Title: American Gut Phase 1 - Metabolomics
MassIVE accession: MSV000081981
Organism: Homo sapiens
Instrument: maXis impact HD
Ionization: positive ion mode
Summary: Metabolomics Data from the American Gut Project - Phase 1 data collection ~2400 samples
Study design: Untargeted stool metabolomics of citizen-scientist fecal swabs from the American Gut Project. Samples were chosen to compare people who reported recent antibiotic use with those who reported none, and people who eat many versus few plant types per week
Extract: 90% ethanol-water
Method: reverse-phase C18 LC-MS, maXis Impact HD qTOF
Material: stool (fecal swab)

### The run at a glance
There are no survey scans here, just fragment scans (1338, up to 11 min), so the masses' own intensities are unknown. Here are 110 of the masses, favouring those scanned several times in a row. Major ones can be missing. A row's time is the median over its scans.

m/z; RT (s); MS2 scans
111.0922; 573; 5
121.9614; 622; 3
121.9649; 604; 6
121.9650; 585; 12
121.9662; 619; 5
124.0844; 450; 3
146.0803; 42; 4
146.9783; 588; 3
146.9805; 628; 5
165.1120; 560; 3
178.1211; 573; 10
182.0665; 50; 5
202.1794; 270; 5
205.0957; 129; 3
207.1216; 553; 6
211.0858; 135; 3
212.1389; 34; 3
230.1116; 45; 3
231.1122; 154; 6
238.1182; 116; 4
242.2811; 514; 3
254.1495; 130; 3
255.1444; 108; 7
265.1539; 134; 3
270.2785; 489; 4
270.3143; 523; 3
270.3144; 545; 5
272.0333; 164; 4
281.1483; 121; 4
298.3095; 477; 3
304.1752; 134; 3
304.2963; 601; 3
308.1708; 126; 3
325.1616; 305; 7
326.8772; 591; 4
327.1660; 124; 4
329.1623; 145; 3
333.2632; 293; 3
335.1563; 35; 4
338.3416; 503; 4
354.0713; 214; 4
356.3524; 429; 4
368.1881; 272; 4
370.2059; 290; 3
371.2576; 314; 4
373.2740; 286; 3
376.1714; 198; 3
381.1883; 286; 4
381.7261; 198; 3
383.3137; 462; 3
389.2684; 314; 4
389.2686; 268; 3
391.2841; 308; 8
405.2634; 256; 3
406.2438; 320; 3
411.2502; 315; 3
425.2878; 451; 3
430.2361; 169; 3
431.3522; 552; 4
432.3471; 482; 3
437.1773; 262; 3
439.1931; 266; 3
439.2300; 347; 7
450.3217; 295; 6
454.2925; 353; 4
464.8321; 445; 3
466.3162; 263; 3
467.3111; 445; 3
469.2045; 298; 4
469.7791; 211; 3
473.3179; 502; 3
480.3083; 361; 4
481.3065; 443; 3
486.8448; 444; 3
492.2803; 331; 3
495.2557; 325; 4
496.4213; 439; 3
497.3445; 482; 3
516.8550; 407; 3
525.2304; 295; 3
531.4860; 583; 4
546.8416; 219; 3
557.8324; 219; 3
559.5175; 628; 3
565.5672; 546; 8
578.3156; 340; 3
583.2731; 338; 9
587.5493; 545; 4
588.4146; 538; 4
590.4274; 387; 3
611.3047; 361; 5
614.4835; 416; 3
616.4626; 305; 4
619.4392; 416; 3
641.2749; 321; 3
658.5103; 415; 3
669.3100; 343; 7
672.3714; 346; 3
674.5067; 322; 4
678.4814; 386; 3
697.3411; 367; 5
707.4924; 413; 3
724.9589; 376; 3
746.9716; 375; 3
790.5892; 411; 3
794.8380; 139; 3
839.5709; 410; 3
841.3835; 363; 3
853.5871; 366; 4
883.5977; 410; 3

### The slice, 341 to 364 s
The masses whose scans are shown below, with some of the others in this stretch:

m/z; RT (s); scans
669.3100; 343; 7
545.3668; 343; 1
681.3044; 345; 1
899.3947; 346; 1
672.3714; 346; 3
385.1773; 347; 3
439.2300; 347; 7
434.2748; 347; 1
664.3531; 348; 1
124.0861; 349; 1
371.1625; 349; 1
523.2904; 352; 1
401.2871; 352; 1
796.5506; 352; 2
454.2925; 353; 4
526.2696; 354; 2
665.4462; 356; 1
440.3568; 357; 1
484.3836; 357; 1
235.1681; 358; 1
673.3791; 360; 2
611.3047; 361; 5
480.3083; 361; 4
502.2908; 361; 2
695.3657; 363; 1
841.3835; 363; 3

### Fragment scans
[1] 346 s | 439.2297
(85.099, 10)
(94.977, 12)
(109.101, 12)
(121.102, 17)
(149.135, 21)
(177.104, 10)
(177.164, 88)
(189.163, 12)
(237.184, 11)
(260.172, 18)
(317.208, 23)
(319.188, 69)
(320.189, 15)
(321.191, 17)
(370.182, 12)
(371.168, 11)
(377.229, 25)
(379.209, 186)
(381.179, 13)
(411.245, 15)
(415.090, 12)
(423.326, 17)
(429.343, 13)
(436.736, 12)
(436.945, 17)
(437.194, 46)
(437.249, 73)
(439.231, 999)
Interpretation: Tentative composition C21H36NaO8+.
Annotated peaks:
- m/z 439.231 precursor
- m/z 379.209 C19H32NaO6+ (loss of C2H4O2)
- m/z 377.229 C20H34NaO5+ (loss of CH2O3)
- m/z 371.168 C16H28NaO8+ (loss of C5H8)
- m/z 319.188 C17H28NaO4+
- m/z 317.208 C18H30NaO3+
- m/z 237.184 C15H25O2+
- m/z 189.163 C14H21+
- m/z 177.164 C13H21+
- m/z 121.102 C9H13+
- m/z 109.101 C8H13+

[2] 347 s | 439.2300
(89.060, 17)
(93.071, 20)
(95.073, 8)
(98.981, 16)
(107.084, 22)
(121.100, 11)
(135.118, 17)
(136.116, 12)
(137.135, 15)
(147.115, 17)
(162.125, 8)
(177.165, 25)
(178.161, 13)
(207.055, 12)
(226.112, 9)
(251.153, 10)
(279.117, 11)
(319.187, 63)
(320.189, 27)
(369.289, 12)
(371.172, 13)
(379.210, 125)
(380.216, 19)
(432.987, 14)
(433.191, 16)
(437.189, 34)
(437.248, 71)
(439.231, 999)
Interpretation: Tentative composition C21H36NaO8+.

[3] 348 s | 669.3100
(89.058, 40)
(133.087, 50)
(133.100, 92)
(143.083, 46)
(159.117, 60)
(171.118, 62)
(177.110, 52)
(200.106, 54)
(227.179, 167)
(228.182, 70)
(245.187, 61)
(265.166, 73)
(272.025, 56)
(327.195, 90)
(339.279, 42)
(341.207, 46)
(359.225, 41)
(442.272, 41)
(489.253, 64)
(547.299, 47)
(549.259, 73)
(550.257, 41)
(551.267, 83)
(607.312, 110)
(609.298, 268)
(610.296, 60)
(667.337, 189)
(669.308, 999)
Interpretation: Tentative composition C31H50NaO14+. This scan alone may not settle the call.

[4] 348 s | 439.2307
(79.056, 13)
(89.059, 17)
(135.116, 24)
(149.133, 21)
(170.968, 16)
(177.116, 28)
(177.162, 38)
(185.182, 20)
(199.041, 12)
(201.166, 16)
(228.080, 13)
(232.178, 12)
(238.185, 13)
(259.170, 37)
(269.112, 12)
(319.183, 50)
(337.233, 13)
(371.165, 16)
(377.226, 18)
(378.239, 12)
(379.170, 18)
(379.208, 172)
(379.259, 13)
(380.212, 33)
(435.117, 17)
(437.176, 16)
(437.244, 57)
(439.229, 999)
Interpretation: Tentative composition C21H36NaO8+.
Annotated peaks:
- m/z 439.229 precursor
- m/z 379.208 C19H32NaO6+ (loss of C2H4O2)
- m/z 379.170 C18H28NaO7+ (loss of C3H8O)
- m/z 371.165 C16H28NaO8+ (loss of C5H8)
- m/z 337.233 C18H34NaO4+
- m/z 149.133 C11H17+
- m/z 135.116 C10H15+
- m/z 89.059 C4H9O2+

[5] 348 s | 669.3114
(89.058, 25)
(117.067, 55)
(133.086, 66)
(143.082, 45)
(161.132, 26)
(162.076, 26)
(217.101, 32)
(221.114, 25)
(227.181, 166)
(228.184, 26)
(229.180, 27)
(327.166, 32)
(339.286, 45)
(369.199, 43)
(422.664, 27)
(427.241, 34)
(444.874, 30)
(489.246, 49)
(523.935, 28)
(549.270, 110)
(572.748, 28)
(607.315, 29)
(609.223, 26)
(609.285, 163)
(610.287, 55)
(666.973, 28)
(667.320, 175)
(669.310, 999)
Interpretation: Tentative composition C31H50NaO14+. This scan alone may not settle the call.

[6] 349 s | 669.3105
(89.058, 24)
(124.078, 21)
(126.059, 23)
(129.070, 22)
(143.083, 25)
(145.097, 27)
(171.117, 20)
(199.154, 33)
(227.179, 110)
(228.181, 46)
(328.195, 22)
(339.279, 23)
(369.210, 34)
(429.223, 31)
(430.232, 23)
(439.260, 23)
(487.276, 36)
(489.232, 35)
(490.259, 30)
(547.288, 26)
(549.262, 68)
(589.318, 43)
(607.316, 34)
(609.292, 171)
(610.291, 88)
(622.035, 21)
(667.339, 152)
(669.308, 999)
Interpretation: Tentative composition C31H50NaO14+. This scan alone may not settle the call.

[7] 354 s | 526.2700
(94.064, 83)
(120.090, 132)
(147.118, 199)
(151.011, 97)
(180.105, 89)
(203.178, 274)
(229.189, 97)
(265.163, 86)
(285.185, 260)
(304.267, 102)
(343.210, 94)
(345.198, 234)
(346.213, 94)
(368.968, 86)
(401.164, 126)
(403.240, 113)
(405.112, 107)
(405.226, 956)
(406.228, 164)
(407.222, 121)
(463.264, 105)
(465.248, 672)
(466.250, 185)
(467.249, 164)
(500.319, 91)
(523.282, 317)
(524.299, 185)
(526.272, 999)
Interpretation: Unknown.

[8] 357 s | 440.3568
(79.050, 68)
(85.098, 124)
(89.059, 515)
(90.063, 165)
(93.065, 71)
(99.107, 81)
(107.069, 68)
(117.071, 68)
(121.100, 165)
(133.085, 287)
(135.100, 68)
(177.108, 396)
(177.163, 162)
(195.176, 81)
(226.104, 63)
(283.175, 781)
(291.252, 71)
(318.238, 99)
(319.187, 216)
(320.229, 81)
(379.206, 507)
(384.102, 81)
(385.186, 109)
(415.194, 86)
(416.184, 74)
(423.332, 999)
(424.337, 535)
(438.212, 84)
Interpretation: Ion C22H50NO7+, likely [M+NH4]+ of C22H46O7; structure open. Likely class: Organooxygen compounds. This scan alone may not settle the call.
Annotated peaks:
- m/z 423.332 C22H47O7+ (loss of NH3)
- m/z 291.252 C16H35O4+
- m/z 283.175 C12H27O7+
- m/z 177.163 C13H21+
- m/z 133.085 C6H13O3+
- m/z 107.069 C4H11O3+
- m/z 89.059 C4H9O2+
Candidates for C22H46O7 [M+NH4]+, with the chance of each:
- CCCCCCCCCCOCCOCCOCCOCCOCCOCCO 37%
- CCCCCCCCC(C)OCCOCCOCCOCCOCCOCCO (in silico) 4%
- CCCCCC(CCC)COCCOCCOCCOCCOCCOCCO 4%
- not listed 55%

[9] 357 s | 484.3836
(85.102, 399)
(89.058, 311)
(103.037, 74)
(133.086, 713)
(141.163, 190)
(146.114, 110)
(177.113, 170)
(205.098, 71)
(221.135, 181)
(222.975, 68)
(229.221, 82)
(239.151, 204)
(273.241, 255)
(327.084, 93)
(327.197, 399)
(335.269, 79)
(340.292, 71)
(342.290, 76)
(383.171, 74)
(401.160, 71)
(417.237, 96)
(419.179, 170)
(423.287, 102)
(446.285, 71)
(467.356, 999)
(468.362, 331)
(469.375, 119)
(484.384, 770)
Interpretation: Tentative composition C24H54NO8+. This scan alone may not settle the call.
Annotated peaks:
- m/z 484.384 precursor
- m/z 467.356 C24H51O8+ (loss of NH3)
- m/z 239.151 C13H21NO3+•
- m/z 177.113 C8H17O4+
- m/z 141.163 C10H21+
- m/z 133.086 C6H13O3+
- m/z 85.102 C6H13+

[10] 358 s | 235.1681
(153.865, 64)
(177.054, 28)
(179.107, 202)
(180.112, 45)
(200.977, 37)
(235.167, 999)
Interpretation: Ion C15H23O2+, likely [M+H]+ of C15H22O2; structure open. This scan alone may not settle the call.
Annotated peaks:
- m/z 235.167 precursor
- m/z 179.107 C11H15O2+ (loss of C4H8)

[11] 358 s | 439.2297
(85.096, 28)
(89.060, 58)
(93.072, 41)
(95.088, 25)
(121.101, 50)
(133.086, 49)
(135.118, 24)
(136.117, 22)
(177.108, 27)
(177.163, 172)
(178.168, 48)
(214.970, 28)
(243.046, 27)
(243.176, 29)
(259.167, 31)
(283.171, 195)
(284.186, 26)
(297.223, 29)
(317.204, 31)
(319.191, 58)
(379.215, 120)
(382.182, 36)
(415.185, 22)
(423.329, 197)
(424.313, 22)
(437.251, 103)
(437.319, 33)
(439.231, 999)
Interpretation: Tentative composition C21H36NaO8+. This scan alone may not settle the call.

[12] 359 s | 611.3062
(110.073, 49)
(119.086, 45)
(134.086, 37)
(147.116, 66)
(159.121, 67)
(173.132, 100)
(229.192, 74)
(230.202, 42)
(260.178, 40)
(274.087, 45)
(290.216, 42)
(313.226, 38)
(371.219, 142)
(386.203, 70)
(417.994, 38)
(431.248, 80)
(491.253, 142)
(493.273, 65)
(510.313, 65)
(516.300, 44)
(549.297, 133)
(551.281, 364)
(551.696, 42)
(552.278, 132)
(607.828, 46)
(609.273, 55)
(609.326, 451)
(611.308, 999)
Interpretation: Fragments with one fitting formula: 173.132 C13H17+, 147.116 C11H15+.

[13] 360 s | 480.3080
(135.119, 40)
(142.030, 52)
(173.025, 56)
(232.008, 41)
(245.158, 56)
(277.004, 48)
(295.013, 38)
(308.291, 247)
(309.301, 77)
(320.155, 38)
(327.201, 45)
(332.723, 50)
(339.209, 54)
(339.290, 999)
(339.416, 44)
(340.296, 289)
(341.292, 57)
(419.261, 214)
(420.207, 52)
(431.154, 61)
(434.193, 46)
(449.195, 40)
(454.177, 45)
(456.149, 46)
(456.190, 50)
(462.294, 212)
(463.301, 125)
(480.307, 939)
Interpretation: [M+H]+ of LPE 18:1, C23H46NO7P (rule-based lipid annotation).
Annotated peaks:
- m/z 462.294 C23H45NO6P+ (loss of H2O)
- m/z 339.290 C21H39O3+

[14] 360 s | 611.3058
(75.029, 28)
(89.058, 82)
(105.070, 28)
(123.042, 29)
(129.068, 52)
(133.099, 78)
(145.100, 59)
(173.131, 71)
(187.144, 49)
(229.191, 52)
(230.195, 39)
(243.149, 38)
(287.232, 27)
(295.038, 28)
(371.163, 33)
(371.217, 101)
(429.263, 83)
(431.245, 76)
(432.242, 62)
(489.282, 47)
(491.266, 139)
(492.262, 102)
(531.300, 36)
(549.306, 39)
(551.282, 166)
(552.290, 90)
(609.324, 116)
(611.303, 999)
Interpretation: Tentative composition C29H48NaO12+. This scan alone may not settle the call.

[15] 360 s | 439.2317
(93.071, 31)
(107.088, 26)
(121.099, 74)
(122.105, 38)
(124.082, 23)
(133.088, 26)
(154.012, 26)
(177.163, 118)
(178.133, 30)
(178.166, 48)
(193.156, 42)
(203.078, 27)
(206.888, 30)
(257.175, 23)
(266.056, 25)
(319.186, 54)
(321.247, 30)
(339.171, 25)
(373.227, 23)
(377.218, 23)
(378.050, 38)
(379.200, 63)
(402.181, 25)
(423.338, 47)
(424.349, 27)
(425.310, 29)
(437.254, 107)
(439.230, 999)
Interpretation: Tentative composition C21H36NaO8+. This scan alone may not settle the call.

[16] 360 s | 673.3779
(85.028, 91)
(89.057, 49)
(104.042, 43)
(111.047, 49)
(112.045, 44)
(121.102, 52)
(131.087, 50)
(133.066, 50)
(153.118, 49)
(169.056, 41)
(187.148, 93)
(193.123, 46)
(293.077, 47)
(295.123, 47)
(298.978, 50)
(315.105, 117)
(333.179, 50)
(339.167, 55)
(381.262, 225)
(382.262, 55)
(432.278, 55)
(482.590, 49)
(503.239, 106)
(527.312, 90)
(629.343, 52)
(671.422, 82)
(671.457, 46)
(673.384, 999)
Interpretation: Fragments with one fitting formula: 85.028 C4H5O2+.

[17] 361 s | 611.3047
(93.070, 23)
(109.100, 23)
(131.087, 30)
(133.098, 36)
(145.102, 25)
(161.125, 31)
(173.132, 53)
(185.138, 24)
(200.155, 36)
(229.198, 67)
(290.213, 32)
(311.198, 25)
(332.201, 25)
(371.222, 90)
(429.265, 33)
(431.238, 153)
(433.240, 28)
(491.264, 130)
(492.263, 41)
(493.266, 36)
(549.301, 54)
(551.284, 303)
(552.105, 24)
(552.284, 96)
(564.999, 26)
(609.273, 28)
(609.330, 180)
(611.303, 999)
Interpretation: Tentative composition C29H48NaO12+.
Annotated peaks:
- m/z 611.303 precursor
- m/z 549.301 C28H46NaO9+ (loss of CH2O3)
- m/z 493.266 C23H41O11+
- m/z 491.264 C27H39O8+
- m/z 431.238 C23H36NaO6+
- m/z 429.265 C26H37O5+
- m/z 311.198 C19H28NaO2+
- m/z 200.155 C15H20+•
- m/z 173.132 C13H17+
- m/z 109.100 C8H13+
- m/z 93.070 C7H9+

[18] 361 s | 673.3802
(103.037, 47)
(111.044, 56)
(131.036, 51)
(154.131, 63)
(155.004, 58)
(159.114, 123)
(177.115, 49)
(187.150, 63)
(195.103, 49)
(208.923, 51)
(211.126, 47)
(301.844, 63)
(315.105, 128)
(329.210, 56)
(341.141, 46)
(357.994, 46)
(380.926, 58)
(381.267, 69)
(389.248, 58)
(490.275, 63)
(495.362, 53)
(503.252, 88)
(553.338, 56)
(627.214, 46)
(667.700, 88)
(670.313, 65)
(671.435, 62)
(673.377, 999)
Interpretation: Tentative composition C32H58NaO13+. This scan alone may not settle the call.

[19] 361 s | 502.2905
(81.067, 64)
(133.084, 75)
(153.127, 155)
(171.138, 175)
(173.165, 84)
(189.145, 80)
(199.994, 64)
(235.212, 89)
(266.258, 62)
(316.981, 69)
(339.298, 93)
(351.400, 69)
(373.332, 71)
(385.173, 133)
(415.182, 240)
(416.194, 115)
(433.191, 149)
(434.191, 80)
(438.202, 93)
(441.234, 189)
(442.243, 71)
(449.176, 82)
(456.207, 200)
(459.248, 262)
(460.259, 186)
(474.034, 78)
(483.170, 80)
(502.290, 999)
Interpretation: Appears at about the same time as scan 13, and the two masses fit one molecule, C23H46NO7P, as [M+H]+ there and [M+Na]+ here. The ion is then C23H46NNaO7P+.

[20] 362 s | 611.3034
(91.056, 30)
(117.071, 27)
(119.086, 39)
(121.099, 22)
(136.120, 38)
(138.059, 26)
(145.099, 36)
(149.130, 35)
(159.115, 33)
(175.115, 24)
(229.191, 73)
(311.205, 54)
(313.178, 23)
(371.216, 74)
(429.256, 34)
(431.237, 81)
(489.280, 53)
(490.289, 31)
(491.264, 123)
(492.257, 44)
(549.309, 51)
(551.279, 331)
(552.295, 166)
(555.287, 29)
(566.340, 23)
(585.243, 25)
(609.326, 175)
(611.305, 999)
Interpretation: Tentative composition C29H48NaO12+. This scan alone may not settle the call.
Annotated peaks:
- m/z 611.305 precursor
- m/z 552.295 C29H44O10+•
- m/z 551.279 C27H44NaO10+ (loss of C2H4O2)
- m/z 492.257 C23H40O11+•
- m/z 491.264 C27H39O8+
- m/z 489.280 C26H42NaO7+
- m/z 431.237 C23H36NaO6+
- m/z 371.216 C21H32NaO4+
- m/z 311.205 C14H31O7+
- m/z 117.071 C9H9+

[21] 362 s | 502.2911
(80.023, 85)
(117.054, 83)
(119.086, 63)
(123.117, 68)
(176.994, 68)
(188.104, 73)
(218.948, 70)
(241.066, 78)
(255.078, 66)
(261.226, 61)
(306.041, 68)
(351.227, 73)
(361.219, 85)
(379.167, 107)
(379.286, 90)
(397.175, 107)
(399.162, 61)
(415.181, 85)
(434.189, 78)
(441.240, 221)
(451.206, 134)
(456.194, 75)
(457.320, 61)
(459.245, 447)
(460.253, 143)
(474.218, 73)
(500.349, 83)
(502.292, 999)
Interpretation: Elutes with scan 13, and the two masses fit one molecule, C23H46NO7P, as [M+H]+ there and [M+Na]+ here. A weak lead: LPE 18:1, C23H46NO7P, [M+Na]+.

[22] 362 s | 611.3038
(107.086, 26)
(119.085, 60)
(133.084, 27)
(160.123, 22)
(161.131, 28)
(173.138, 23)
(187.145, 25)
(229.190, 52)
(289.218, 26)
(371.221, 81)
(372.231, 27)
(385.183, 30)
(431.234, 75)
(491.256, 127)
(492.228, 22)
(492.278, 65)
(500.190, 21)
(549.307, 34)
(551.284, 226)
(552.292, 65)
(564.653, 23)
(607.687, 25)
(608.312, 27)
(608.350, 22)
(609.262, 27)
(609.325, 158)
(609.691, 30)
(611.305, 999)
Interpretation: Tentative composition C29H48NaO12+. This scan alone may not settle the call.

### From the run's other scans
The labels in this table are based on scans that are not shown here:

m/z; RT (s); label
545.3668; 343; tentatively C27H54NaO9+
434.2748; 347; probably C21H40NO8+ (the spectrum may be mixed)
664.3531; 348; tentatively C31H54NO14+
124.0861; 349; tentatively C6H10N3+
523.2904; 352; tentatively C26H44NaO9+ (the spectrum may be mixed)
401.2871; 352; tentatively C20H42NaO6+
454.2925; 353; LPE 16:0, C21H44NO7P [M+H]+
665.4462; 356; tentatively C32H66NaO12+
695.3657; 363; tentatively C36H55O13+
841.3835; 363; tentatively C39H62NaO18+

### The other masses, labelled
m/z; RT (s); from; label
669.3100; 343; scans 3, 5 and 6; tentatively C31H50NaO14+
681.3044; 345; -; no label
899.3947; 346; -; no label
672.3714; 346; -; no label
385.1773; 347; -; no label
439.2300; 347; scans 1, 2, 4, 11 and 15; tentatively C21H36NaO8+
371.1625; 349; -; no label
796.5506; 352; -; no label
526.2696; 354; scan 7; no label
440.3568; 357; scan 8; probably C22H46O7 [M+NH4]+
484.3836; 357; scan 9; tentatively C24H54NO8+
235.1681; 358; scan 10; probably C15H22O2 [M+H]+
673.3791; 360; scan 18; tentatively C32H58NaO13+
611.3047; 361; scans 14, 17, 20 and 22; tentatively C29H48NaO12+
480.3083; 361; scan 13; LPE 18:1, C23H46NO7P [M+H]+
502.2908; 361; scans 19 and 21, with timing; probably [M+Na]+ of the molecule that gives 480.3083 (LPE 18:1)

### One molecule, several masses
- At 361 s, 2 masses probably come from one molecule, LPE 18:1 (C23H46NO7P): 480.3083 [M+H]+ and 502.2908 [M+Na]+.